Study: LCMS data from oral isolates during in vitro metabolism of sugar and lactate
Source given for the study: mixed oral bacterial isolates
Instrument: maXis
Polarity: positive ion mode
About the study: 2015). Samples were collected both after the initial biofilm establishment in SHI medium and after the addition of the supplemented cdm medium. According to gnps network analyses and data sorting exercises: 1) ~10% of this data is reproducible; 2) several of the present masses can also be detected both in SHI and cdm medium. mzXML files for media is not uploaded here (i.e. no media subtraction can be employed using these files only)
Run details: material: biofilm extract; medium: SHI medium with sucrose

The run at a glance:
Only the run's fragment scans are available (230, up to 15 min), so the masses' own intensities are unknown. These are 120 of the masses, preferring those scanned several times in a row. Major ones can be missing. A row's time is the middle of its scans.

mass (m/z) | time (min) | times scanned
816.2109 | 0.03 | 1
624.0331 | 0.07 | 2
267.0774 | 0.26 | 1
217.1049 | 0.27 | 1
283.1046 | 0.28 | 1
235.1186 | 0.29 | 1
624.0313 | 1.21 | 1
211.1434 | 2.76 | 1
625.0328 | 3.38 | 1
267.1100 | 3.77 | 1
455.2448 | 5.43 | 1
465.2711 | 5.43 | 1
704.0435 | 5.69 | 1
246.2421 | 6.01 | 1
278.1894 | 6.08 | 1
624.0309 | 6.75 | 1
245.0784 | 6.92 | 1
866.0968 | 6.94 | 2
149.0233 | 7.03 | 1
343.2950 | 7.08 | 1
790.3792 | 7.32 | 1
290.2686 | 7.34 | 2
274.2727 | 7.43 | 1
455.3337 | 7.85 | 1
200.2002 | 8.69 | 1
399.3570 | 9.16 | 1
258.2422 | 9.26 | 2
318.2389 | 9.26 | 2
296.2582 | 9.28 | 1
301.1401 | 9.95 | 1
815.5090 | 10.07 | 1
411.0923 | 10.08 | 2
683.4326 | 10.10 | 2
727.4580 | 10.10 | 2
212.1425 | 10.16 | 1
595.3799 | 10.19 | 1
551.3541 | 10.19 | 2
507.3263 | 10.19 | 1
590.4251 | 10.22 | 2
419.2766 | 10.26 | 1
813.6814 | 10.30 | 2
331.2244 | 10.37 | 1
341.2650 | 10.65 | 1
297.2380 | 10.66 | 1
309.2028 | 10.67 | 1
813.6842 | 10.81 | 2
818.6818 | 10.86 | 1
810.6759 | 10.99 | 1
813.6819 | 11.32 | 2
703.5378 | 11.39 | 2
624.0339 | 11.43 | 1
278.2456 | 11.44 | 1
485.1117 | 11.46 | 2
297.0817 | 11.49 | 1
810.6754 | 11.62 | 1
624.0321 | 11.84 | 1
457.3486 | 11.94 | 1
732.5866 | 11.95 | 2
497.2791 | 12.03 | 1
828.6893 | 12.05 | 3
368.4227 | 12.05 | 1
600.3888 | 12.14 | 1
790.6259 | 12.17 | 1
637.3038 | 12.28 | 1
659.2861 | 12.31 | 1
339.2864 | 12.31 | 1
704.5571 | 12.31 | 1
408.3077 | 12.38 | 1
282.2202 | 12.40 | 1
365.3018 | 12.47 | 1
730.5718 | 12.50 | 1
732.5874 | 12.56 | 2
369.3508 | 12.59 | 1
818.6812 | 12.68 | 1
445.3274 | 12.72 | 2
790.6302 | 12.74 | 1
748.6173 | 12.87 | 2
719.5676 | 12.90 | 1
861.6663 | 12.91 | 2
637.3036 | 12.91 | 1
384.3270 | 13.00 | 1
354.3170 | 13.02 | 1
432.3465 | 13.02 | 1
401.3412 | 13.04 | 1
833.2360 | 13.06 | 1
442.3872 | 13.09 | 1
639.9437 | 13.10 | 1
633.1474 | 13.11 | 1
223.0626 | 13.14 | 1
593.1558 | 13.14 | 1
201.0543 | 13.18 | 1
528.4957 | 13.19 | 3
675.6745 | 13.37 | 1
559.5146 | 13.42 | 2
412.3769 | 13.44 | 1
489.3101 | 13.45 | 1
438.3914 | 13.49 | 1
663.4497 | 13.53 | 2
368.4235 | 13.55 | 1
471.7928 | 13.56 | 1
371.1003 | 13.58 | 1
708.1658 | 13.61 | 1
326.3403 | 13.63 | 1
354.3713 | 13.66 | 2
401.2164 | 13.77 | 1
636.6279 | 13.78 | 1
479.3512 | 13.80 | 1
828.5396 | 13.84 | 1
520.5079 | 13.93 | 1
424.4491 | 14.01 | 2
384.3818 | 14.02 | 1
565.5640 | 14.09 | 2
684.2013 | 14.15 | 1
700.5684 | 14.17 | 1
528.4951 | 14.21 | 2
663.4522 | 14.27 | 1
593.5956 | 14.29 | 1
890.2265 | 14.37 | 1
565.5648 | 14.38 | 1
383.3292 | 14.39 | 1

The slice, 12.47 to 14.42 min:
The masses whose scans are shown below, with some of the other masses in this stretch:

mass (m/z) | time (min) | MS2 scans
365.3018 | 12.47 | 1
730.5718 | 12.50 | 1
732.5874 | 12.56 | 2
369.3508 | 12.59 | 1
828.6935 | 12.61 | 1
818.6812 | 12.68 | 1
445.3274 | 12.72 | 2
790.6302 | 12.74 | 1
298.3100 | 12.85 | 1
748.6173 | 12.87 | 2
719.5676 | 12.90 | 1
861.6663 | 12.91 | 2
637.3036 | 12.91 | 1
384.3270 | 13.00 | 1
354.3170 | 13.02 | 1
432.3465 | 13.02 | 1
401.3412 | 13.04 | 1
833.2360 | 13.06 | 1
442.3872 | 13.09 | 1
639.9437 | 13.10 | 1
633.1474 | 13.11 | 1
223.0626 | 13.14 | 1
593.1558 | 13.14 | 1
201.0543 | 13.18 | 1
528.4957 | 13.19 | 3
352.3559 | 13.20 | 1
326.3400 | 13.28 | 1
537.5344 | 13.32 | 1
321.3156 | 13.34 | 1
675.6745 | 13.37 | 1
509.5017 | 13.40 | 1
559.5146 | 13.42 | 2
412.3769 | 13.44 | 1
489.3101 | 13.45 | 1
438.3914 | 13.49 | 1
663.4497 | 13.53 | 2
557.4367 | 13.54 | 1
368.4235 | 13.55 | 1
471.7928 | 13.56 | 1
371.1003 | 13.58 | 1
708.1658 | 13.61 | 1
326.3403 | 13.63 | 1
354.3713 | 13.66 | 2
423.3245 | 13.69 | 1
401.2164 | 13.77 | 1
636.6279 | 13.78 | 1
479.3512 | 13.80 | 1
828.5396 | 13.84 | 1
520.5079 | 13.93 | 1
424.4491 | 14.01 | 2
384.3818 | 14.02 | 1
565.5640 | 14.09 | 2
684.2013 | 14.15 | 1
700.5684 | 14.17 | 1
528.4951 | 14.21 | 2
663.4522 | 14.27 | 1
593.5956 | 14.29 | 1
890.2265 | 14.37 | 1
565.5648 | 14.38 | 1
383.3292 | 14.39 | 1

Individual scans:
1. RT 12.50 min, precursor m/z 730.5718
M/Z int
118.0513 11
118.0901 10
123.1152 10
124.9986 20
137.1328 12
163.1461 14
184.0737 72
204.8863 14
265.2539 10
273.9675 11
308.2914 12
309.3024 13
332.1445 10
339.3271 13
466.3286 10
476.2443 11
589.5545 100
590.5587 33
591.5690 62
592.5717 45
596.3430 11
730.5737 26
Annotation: Best ion formula, uncertain: C41H81NO7P+. Class: Glycerophospholipids.
Annotated peaks:
730.5737 precursor
591.5690 C39H75O3+
589.5545 C39H73O3+
466.3286 C23H49NO6P+
339.3271 C22H43O2+
308.2914 C20H38NO+
265.2539 C18H33O+
163.1461 C12H19+
137.1328 C10H17+
124.9986 C2H6O4P+
123.1152 C9H15+
118.0513 C4H8NO3+

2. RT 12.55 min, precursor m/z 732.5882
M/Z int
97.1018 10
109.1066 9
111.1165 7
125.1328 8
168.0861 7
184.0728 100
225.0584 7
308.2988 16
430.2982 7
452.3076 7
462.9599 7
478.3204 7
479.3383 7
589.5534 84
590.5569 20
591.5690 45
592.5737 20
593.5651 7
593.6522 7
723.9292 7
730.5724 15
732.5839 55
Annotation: Best ion formula, uncertain: C41H83NO7P+. A better scan would help confirm this.
Annotated peaks:
732.5839 precursor
591.5690 C39H75O3+
589.5534 C39H73O3+
452.3076 C22H47NO6P+
184.0728 C5H15NO4P+
125.1328 C9H17+
111.1165 C8H15+
97.1018 C7H13+

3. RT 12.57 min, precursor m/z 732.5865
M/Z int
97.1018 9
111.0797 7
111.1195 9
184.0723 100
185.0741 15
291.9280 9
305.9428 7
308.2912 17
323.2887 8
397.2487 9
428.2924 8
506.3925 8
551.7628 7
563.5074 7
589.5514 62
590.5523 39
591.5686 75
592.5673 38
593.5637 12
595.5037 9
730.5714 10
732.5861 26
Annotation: Best ion formula, uncertain: C41H83NO7P+. A better scan would help confirm this.
Annotated peaks:
732.5861 precursor
592.5673 C38H74NO3+
591.5686 C39H75O3+
590.5523 C38H72NO3+
563.5074 C36H67O4+
506.3925 C27H57NO5P+
308.2912 C20H38NO+
184.0723 C5H15NO4P+
111.0797 C7H11O+
97.1018 C7H13+

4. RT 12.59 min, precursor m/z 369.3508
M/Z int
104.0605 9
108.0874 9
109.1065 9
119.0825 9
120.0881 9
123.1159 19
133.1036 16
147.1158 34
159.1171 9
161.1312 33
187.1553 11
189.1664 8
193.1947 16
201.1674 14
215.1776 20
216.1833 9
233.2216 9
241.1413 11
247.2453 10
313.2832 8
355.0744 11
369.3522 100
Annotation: Best ion formula, uncertain: C27H45+.

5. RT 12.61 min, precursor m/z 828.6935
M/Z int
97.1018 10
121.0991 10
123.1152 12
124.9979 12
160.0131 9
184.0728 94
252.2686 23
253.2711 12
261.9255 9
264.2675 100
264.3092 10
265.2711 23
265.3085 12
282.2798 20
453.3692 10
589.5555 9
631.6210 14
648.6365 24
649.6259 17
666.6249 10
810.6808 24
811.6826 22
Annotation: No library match. No formula scored well. Precursor loses H2O to 810.6808. Small ions: 97.1018 C7H13+.

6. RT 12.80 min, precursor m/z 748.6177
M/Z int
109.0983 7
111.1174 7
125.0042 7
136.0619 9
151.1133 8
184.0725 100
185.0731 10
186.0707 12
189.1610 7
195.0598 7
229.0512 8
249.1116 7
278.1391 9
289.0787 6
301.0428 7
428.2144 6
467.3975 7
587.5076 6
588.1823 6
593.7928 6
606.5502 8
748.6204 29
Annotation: Tentatively the lipid PC O-34:0 (C42H86NO7P, [M+H]+).
Annotated peaks:
748.6204 precursor
249.1116 C14H17O4+
184.0725 C5H15NO4P+
151.1133 C10H15O+
136.0619 C4H10NO4+
111.1174 C8H15+

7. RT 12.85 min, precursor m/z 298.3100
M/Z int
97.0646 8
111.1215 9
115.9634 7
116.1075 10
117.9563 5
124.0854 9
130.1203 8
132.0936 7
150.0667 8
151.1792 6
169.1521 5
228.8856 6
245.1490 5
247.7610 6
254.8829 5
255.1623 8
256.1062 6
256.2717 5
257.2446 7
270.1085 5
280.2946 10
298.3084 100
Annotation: [M+H]+ of C19H39NO; a weak lead is Tridemorph, CCCCCCCCCCCCCN1CC(C)OC(C)C1 or something close to it.

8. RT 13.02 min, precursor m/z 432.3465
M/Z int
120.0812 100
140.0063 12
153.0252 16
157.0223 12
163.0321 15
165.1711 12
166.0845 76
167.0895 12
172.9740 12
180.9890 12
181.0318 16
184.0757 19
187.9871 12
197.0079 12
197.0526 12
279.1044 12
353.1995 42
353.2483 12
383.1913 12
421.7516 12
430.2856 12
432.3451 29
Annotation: Best ion formula, uncertain: C27H46NO3+. Much of the strong signal is not assigned to this ion.

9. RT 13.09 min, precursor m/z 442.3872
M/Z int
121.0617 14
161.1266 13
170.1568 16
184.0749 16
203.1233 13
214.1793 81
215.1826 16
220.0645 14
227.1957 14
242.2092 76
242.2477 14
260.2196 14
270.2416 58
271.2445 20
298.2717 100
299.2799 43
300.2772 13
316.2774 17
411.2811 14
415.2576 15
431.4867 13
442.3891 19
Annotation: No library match. Candidate ion formulas, none certain: C26H52NO4+, score 0.33.

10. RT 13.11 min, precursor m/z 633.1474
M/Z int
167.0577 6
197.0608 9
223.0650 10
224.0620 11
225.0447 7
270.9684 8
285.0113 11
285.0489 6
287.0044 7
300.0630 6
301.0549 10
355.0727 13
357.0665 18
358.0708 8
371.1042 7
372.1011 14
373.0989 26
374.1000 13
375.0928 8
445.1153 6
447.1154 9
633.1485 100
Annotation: Best ion formula, uncertain: C27H30NaO16+.
Annotated peaks:
633.1485 precursor
447.1154 C18H23O13+
287.0044 C10H7O10+
285.0489 C17H10NaO3+
285.0113 C7H9O12+
197.0608 C13H9O2+

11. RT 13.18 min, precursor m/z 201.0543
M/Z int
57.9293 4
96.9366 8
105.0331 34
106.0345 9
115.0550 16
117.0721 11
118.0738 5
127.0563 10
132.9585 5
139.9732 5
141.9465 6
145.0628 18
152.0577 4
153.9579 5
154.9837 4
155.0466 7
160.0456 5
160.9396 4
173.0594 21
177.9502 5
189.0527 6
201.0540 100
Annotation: Best ion formula, uncertain: C12H9O3+.

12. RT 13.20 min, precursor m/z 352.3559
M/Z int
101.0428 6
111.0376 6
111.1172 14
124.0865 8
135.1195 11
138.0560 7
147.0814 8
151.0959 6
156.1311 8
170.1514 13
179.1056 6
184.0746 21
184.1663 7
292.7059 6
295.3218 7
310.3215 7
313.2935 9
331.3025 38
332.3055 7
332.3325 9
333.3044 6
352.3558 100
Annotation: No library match. No formula scored well. Small ions: 111.1172 C8H15+.

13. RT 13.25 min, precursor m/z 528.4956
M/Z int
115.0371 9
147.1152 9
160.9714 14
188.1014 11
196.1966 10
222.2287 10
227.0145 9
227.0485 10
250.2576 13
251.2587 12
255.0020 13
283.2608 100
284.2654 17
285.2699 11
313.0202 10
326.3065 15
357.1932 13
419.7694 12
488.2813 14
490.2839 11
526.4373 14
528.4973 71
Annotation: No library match. Candidate ion formulas, none certain: C32H66NO4+, score 0.09.

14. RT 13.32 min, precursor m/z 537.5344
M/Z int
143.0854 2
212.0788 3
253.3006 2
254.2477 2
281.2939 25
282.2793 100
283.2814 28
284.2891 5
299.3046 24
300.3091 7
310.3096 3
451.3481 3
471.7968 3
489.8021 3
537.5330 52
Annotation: [M+H]+ of C34H68N2O2; a weak lead is N-[2-(hexadecanoylamino)ethyl]hexadecanamide, CCCCCCCCCCCCCCCC(=O)NCCNC(=O)CCCCCCCCCCCCCCC or something close to it.
Annotated peaks:
537.5330 precursor
299.3046 C18H39N2O+
282.2793 C18H36NO+
281.2939 C18H37N2+

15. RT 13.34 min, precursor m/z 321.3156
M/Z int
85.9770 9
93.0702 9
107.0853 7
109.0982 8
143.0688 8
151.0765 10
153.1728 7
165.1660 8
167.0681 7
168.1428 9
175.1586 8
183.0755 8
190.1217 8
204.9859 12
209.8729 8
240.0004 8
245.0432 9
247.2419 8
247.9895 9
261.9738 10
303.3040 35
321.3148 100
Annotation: Best ion formula, uncertain: C22H41O+. A better scan would help confirm this.

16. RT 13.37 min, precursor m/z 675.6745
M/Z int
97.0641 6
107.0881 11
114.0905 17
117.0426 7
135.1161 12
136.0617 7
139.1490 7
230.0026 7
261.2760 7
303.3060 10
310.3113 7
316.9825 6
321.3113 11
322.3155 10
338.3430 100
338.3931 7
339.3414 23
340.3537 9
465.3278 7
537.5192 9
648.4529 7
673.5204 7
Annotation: Tentatively the lipid FA 22:1 amide (C22H43NO, [2M+H]+). This ion alone may not settle the call.
Annotated peaks:
340.3537 C22H46NO+
338.3430 C22H44NO+
321.3113 C22H41O+
310.3113 C20H40NO+
303.3060 C22H39+
139.1490 C10H19+
135.1161 C10H15+
114.0905 C6H12NO+
97.0641 C6H9O+

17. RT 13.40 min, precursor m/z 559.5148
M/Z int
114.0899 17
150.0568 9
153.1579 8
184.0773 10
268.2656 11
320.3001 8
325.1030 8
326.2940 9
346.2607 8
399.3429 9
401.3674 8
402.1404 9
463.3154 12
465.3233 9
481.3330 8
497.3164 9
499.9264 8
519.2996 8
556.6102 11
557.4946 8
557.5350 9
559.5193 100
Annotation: Best ion formula, uncertain: C34H68N2NaO2+. This ion alone may not settle the call.

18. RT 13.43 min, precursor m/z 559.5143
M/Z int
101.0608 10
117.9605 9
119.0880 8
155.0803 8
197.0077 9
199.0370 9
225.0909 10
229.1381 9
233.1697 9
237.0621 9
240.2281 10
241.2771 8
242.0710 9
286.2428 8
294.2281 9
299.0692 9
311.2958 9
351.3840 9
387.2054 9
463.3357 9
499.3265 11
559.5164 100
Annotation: Best ion formula, uncertain: C34H68N2NaO2+. This ion alone may not settle the call.

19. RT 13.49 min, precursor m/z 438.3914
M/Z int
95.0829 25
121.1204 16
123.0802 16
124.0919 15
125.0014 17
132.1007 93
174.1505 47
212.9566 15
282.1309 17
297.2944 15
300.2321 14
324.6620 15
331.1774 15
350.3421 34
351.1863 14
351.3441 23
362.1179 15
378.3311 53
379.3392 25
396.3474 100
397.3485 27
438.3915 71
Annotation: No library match. No formula scored well. Small ions: 174.1505 C9H20NO2+.

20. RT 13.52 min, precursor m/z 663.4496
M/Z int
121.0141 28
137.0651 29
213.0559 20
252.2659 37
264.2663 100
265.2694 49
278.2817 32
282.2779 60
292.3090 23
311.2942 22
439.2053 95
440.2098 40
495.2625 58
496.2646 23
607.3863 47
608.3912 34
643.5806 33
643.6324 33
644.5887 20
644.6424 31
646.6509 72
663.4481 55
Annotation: Best ion formula, uncertain: C42H64O4P+. A better scan would help confirm this. Much of the strong signal is not assigned to this ion.

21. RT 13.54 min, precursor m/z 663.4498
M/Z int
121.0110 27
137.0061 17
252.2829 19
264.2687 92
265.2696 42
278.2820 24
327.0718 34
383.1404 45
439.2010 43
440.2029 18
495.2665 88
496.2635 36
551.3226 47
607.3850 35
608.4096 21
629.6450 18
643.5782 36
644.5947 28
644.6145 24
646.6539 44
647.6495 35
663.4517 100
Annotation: Best ion formula, uncertain: C42H64O4P+. A better scan would help confirm this. Much of the strong signal is not assigned to this ion.

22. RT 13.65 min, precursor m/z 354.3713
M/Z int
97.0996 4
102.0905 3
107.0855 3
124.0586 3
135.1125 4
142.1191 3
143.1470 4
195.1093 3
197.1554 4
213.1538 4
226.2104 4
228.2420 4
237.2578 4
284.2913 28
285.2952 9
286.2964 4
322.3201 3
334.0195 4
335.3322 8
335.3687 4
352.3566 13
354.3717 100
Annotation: Best ion formula, uncertain: C23H48NO+.

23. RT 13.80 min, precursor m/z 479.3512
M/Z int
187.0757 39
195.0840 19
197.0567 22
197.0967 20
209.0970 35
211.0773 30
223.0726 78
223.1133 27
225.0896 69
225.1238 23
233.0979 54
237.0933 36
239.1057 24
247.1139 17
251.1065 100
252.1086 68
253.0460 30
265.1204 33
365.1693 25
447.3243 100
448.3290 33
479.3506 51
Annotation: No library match. Candidate ion formulas, none certain: C25H52O6P+, score 0.34. Precursor loses CH4O to 447.3243.

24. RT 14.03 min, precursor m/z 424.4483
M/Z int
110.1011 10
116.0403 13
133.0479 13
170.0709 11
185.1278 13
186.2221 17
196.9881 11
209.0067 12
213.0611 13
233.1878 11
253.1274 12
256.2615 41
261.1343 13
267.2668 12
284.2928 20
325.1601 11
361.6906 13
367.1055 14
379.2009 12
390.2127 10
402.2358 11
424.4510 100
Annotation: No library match. Candidate ion formulas, none certain: C28H58NO+, score 0.12.

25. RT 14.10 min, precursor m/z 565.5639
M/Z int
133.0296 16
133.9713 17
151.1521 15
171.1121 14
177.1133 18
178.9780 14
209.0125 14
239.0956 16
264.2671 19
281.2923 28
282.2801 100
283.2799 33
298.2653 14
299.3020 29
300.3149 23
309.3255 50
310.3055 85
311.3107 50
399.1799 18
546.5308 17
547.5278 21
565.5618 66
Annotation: Best ion formula, uncertain: C36H73N2O2+. This ion alone may not settle the call.

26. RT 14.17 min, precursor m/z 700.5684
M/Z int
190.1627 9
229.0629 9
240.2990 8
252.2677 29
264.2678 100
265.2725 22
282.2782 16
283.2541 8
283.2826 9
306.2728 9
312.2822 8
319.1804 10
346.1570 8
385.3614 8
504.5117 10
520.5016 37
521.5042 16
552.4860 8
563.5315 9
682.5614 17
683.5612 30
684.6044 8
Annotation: Tentatively the lipid HexCer 34:1;O2 (C40H77NO8, [M+H]+).
Annotated peaks:
682.5614 C40H76NO7+ loss of H2O
504.5117 C34H66NO+
282.2782 C18H36NO+
264.2678 C18H34N+
252.2677 C17H34N+

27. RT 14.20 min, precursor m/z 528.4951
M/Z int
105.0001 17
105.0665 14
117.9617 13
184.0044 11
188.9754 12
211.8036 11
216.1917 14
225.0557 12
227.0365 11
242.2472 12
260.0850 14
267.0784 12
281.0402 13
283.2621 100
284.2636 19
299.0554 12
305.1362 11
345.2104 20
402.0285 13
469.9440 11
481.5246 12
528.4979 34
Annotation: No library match. Candidate ion formulas, none certain: C32H66NO4+, score 0.10.

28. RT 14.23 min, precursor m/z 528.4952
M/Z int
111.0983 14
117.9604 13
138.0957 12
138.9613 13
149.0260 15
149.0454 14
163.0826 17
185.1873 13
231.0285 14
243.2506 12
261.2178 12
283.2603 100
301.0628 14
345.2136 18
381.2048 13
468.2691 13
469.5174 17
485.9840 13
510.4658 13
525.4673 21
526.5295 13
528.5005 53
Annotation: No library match. Candidate ion formulas, none certain: C32H66NO4+, score 0.08.

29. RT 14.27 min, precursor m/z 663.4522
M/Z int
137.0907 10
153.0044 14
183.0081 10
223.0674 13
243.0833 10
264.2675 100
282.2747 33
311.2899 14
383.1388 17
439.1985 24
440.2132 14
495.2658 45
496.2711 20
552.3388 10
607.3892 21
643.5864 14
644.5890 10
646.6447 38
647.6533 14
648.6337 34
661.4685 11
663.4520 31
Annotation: Best ion formula, uncertain: C42H64O4P+. A better scan would help confirm this. Much of the strong signal is not assigned to this ion.

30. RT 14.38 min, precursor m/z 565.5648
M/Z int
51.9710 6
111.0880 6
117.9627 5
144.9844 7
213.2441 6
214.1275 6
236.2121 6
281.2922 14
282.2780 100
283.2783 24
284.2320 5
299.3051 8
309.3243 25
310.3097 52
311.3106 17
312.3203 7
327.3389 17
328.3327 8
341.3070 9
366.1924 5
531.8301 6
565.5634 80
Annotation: [M+H]+ of C36H72N2O2; a weak lead is N-[2-(hexadecanoylamino)ethyl]octadecanamide, CCCCCCCCCCCCCCCCCC(=O)NCCNC(=O)CCCCCCCCCCCCCCC or something close to it. A better scan would help confirm this.
Annotated peaks:
565.5634 precursor
327.3389 C20H43N2O+
310.3097 C20H40NO+
309.3243 C20H41N2+
299.3051 C18H39N2O+
282.2780 C18H36NO+
281.2922 C18H37N2+

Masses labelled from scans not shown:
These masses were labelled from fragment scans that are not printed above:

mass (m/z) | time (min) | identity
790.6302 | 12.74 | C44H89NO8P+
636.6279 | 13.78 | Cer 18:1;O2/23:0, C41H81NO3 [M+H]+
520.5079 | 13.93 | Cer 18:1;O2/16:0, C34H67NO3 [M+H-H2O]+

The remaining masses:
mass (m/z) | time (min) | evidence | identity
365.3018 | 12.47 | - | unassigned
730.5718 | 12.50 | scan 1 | tentatively C41H81NO7P+
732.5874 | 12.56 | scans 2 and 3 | tentatively C41H83NO7P+
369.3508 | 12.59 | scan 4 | tentatively C27H45+
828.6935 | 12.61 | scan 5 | unassigned
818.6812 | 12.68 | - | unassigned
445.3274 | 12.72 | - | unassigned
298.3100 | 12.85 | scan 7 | tentatively Tridemorph or an isomer, C19H39NO [M+H]+
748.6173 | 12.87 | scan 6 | tentatively PC O-34:0, C42H86NO7P [M+H]+
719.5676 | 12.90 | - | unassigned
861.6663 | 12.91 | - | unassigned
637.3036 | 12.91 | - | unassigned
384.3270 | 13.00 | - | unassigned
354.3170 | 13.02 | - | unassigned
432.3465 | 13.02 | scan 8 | tentatively C27H46NO3+ (the spectrum may be mixed)
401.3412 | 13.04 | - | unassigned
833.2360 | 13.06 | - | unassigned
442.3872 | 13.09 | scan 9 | unassigned
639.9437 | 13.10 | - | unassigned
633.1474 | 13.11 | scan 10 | tentatively C27H30NaO16+
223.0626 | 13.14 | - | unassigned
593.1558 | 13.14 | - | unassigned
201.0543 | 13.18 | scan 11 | tentatively C12H9O3+
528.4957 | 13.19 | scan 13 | unassigned
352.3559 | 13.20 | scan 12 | unassigned
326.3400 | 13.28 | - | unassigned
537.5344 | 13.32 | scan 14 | tentatively N-[2-(hexadecanoylamino)ethyl]hexadecanamide or an isomer, C34H68N2O2 [M+H]+, usually a lab contaminant
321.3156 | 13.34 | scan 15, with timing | probably [M+H-NH3]+ of the molecule that gives 675.6745 (tentatively FA 22:1 amide), usually a lab contaminant
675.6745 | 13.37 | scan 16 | tentatively FA 22:1 amide, C22H43NO [2M+H]+, usually a lab contaminant
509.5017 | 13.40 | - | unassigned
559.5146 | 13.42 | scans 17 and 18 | tentatively C34H68N2NaO2+
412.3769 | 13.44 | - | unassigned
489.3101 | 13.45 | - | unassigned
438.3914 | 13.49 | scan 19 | unassigned
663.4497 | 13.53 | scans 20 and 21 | tentatively C42H64O4P+ (the spectrum may be mixed)
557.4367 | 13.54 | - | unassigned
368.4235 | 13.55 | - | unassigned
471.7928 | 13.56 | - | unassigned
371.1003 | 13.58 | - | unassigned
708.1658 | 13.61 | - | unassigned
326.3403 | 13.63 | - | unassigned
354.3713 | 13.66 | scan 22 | tentatively C23H48NO+
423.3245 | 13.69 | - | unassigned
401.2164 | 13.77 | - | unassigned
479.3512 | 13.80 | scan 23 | unassigned
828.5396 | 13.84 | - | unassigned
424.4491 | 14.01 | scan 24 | unassigned
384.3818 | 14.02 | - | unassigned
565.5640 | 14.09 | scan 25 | tentatively C36H73N2O2+
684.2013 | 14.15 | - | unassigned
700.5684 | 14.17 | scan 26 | tentatively HexCer 34:1;O2, C40H77NO8 [M+H]+
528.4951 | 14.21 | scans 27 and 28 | unassigned
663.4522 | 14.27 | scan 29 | tentatively C42H64O4P+ (the spectrum may be mixed)
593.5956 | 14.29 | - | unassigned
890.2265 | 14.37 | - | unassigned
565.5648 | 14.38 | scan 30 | tentatively N-[2-(hexadecanoylamino)ethyl]octadecanamide or an isomer, C36H72N2O2 [M+H]+, usually a lab contaminant
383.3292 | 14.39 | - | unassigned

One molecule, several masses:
- At 13.37 min, 2 masses probably come from one molecule, tentatively FA 22:1 amide (C22H43NO), usually a lab contaminant: 675.6745 [2M+H]+ and 321.3156 [M+H-NH3]+.